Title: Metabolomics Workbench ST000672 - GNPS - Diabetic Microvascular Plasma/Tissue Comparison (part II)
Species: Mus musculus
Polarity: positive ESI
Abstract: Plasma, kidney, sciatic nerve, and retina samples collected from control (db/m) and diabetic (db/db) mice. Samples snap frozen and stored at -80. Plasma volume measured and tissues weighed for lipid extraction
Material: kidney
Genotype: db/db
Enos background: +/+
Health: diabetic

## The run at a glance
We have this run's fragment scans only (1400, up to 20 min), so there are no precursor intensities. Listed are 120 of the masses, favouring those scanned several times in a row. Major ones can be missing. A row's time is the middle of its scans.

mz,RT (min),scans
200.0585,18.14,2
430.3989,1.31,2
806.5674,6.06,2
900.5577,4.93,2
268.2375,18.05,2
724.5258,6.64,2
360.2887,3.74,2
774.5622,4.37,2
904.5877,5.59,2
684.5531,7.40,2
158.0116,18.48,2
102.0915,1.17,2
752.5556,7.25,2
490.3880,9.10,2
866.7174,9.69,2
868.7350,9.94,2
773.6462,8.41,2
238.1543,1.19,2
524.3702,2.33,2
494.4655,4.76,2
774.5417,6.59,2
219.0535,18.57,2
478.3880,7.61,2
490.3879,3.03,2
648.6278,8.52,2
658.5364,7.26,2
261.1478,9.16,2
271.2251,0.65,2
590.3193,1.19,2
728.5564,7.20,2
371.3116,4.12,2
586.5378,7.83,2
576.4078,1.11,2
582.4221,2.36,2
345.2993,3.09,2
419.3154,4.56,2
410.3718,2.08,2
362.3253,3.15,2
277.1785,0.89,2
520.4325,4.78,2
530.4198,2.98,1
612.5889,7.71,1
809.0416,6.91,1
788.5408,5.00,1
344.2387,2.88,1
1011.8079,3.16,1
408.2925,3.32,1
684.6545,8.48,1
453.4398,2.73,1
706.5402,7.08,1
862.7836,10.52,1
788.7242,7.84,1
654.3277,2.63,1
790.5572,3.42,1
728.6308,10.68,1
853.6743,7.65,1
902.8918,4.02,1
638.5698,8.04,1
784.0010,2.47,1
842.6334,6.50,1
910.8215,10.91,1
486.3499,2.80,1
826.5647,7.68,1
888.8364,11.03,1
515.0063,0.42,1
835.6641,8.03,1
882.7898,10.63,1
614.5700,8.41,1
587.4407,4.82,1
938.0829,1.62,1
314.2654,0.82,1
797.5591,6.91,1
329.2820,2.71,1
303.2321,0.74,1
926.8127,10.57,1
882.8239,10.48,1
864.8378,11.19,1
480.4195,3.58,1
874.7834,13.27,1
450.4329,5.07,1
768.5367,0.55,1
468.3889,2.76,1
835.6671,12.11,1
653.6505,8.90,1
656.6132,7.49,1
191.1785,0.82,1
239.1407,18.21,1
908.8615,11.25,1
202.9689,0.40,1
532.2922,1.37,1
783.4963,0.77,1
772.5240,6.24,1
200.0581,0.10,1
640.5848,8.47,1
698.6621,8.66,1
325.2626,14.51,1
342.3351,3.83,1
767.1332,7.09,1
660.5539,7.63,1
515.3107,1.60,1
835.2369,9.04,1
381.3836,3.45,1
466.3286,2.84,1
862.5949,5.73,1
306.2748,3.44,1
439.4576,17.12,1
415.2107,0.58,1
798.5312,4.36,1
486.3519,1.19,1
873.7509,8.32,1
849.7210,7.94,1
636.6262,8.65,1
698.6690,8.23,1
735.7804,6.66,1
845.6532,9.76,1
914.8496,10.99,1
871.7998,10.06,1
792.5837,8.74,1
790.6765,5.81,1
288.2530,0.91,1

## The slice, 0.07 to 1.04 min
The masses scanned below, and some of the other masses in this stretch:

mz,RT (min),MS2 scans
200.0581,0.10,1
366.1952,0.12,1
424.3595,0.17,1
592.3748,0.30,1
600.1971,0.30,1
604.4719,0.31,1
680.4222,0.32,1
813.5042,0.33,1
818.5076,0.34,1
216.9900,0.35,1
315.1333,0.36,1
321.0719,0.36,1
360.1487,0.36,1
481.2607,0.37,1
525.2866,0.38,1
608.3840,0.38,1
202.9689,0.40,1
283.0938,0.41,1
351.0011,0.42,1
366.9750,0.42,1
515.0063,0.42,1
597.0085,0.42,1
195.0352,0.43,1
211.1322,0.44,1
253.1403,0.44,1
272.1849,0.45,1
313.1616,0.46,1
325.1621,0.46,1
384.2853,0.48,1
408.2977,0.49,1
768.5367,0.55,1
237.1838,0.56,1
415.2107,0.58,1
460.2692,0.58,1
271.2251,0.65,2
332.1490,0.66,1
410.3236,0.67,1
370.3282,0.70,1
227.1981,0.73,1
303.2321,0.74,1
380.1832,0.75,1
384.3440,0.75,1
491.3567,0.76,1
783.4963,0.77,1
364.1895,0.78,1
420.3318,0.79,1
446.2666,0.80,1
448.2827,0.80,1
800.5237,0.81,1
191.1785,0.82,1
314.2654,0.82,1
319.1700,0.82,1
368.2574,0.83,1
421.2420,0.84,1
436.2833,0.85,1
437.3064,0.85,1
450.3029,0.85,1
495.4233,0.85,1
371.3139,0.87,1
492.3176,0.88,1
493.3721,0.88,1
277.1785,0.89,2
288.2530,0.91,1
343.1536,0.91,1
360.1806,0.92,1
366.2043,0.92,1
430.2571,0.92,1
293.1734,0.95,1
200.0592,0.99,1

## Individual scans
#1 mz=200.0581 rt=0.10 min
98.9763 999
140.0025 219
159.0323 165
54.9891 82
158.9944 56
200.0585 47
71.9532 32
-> Likely calcium adduct ion: CaC7H14NO3+. Confidence 0.58.

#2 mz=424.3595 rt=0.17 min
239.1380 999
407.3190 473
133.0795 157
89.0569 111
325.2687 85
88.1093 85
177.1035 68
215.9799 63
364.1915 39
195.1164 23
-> Tentative composition C22H50NO6+. This scan alone may not settle the call.

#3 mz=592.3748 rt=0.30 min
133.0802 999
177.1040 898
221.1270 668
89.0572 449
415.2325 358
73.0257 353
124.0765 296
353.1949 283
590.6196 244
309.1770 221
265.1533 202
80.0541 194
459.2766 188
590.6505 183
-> Low-mass fragments fit 124.0765 C7H10NO+.

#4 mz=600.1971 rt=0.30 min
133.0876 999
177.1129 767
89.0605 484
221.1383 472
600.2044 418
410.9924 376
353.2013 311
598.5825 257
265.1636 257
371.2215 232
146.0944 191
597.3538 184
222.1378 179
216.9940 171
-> Low-mass fragments fit 89.0605 C4H9O2+.

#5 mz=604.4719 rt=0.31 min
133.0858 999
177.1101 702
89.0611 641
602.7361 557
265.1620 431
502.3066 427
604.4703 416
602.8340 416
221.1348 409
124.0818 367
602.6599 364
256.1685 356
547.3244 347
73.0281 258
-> Low-mass fragments fit 73.0281 C3H5O2+.

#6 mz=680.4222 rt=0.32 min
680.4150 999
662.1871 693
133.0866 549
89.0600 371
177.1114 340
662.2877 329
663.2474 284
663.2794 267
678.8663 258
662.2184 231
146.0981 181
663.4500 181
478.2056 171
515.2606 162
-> Low-mass fragments fit 133.0866 C6H13O3+, 89.0600 C4H9O2+.

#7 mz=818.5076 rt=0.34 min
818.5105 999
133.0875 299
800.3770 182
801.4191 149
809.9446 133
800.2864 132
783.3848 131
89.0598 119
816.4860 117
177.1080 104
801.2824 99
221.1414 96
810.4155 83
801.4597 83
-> Low-mass fragments fit 89.0598 C4H9O2+.

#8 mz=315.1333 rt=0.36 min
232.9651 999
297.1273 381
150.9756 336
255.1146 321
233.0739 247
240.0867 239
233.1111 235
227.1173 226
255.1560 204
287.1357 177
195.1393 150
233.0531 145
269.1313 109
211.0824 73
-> Losses from the precursor: C2H4O2 to 255.1146. C17H19N2O4+; most likely C17H18N2O4 as [M+H]+. No structure assigned.

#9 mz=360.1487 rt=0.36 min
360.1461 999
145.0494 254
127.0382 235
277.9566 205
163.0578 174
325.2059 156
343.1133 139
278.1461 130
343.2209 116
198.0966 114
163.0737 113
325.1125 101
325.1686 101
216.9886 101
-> Losses from the precursor: H2O + NH3 to 325.1125, C6H10O5 to 198.0966.

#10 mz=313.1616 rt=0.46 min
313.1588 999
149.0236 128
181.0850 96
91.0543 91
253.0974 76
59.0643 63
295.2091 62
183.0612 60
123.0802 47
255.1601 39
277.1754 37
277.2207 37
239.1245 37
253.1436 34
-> Low-mass fragments fit 91.0543 C7H7+. Candidate ion formulas, none certain: C16H25O6+ 0.18.

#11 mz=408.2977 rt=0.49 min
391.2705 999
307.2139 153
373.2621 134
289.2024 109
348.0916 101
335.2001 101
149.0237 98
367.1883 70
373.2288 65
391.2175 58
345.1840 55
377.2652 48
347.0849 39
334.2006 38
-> Losses from the precursor: H2O + NH3 to 373.2621.

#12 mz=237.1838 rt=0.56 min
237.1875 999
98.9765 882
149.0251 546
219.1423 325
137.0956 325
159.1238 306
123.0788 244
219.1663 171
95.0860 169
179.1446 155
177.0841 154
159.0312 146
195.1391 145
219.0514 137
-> Low-mass fragments fit 95.0860 C7H11+.

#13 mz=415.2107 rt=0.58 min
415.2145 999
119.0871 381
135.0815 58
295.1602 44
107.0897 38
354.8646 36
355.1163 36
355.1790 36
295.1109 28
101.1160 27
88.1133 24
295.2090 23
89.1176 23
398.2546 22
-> C24H31O6+; most likely C24H30O6 as [M+H]+. No structure assigned.

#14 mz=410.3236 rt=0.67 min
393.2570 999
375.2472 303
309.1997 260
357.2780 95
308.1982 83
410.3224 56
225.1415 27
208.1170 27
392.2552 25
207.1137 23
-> Tentative composition C24H44NO4+. This scan alone may not settle the call. Much of the strong signal is not assigned to this ion.

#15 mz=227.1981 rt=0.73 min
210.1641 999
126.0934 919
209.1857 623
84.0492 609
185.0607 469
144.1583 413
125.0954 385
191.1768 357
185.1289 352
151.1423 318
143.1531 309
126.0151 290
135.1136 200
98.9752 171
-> Losses from the precursor: 2 H2O to 191.1768.

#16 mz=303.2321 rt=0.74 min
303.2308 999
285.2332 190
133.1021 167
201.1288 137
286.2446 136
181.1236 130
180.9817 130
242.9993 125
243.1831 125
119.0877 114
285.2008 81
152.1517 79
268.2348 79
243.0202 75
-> Tentative composition C20H31O2+.

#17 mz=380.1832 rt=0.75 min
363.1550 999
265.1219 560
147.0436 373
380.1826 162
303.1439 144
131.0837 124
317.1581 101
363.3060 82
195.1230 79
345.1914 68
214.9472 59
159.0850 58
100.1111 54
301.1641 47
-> Low-mass fragments fit 100.1111 C6H14N+. Candidate ion formulas, none certain: C21H25F3NO2+ 0.52; C18H26N3O6+ 0.19; C21H27NNaO4+ 0.08.

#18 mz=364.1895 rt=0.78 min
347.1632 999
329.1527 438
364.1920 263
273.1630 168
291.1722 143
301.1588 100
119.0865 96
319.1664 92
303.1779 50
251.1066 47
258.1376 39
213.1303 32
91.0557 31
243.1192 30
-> Ion formula C23H26NO3+; adduct and structure open. Confidence 0.98.

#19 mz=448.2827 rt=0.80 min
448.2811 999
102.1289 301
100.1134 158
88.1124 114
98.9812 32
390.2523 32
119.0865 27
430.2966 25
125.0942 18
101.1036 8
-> Low-mass fragments fit 119.0865 C9H11+, 102.1289 C6H16N+, 88.1124 C5H14N+.

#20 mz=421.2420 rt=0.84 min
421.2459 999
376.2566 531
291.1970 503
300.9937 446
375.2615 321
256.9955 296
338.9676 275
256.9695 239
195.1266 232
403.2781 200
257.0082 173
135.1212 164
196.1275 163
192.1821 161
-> Tentative composition C21H33N4O5+. This ion alone may not settle the call.

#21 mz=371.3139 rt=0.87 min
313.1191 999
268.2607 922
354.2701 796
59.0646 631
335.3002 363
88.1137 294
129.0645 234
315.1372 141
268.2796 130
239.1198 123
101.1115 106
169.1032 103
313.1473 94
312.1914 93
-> Tentative composition C22H43O4+. This spectrum alone may not be enough to confirm it.

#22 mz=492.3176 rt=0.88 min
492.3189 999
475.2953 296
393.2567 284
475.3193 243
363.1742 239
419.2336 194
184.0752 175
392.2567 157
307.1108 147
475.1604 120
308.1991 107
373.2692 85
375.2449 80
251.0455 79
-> Losses from the precursor: NH3 to 475.2953.

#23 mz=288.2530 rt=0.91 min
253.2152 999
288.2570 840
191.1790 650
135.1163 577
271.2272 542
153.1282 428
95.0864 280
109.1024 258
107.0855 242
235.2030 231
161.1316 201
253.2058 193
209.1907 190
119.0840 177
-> Ion formula C16H34NO3+; adduct and structure open. Confidence 0.95.

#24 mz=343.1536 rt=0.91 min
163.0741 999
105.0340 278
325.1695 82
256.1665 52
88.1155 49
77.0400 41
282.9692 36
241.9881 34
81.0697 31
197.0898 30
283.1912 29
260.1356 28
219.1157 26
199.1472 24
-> Ion formula C20H23O5+; adduct and structure open. This scan alone may not settle the call.

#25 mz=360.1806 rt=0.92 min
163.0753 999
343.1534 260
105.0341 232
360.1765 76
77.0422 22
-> Tentatively Di(propylene glycol) dibenzoate, CC(COCC(C)OC(=O)c1ccccc1)OC(=O)c1ccccc1 or a related isomer (C20H22O5, [M+NH4]+). Confidence 0.58.
Structure candidates for C20H22O5 [M+NH4]+, most likely first:
Di(propylene glycol) dibenzoate, CC(COCC(C)OC(=O)c1ccccc1)OC(=O)c1ccccc1 40%
3-(3-benzoyloxypropoxy)propyl benzoate, O=C(OCCCOCCCOC(=O)c1ccccc1)c1ccccc1 8%
2-(2-benzoyloxypropoxy)propyl benzoate, CC(COC(=O)c1ccccc1)OCC(C)OC(=O)c1ccccc1 4%
2-(1-benzoyloxypropan-2-yloxy)propyl benzoate, CC(COC(=O)c1ccccc1)OC(C)COC(=O)c1ccccc1 3%
other 45%

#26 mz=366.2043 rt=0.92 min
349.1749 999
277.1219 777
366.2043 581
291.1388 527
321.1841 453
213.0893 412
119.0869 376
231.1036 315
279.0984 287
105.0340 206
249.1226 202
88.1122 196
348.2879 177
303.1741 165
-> Losses from the precursor: CH3NO to 321.1841. Low-mass fragments fit 88.1122 C5H14N+.

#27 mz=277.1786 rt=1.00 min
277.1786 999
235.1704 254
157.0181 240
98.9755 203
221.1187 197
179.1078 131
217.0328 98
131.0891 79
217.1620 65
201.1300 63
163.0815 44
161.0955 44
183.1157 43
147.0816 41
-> Losses from the precursor: C2H2O to 235.1704. Ion formula C17H25O3+; adduct and structure open. This scan alone may not settle the call.

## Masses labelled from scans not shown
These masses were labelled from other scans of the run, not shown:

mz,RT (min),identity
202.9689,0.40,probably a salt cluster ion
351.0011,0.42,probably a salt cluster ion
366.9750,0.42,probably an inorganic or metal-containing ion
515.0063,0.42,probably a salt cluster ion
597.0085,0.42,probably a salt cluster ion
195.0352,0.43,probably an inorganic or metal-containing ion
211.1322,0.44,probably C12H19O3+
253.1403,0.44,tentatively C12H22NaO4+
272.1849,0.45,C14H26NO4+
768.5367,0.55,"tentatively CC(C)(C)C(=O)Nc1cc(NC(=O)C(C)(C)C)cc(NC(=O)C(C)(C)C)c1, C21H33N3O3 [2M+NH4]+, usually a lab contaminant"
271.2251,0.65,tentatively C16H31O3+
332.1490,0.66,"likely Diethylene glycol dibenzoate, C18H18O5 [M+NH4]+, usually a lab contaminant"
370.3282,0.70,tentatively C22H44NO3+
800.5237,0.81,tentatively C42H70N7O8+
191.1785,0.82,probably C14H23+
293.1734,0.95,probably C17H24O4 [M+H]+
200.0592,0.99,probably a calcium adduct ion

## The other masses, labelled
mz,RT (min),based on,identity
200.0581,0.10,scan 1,probably a calcium adduct ion
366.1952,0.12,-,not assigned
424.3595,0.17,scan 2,tentatively C22H50NO6+
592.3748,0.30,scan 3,not assigned
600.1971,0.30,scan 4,not assigned
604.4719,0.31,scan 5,not assigned
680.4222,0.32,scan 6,not assigned
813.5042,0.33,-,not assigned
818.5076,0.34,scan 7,not assigned
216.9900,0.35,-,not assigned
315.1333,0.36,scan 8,probably C17H18N2O4 [M+H]+
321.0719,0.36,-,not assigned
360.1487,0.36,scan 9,not assigned
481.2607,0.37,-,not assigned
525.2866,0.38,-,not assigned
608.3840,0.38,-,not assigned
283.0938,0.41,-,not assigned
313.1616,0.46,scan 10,not assigned
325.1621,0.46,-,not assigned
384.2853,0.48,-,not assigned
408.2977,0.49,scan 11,not assigned
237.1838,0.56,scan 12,not assigned
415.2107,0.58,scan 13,probably C24H30O6 [M+H]+
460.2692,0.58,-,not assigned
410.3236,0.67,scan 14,tentatively C24H44NO4+ (the spectrum may be mixed)
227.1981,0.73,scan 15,not assigned
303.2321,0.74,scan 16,tentatively C20H31O2+
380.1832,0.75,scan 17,not assigned
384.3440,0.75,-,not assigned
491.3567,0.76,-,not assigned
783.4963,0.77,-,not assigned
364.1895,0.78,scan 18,C23H26NO3+
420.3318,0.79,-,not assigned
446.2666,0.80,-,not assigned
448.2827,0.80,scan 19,not assigned
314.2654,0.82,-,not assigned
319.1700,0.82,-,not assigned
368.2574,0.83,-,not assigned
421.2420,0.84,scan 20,tentatively C21H33N4O5+
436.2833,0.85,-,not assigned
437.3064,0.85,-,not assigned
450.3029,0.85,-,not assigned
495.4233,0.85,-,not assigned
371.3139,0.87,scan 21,tentatively C22H43O4+
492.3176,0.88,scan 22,not assigned
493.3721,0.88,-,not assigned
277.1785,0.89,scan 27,probably C17H25O3+
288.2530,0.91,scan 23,C16H34NO3+
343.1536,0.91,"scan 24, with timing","probably [M+H]+ of the molecule that gives 360.1806 (tentatively Di(propylene glycol) dibenzoate or an isomer), usually a lab contaminant"
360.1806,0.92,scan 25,"tentatively Di(propylene glycol) dibenzoate or an isomer, C20H22O5 [M+NH4]+, usually a lab contaminant"
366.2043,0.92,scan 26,not assigned
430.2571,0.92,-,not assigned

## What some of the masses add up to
- At 0.92 min, 2 masses probably come from one molecule, tentatively Di(propylene glycol) dibenzoate or an isomer (C20H22O5), usually a lab contaminant: 360.1806 [M+NH4]+ and 343.1536 [M+H]+.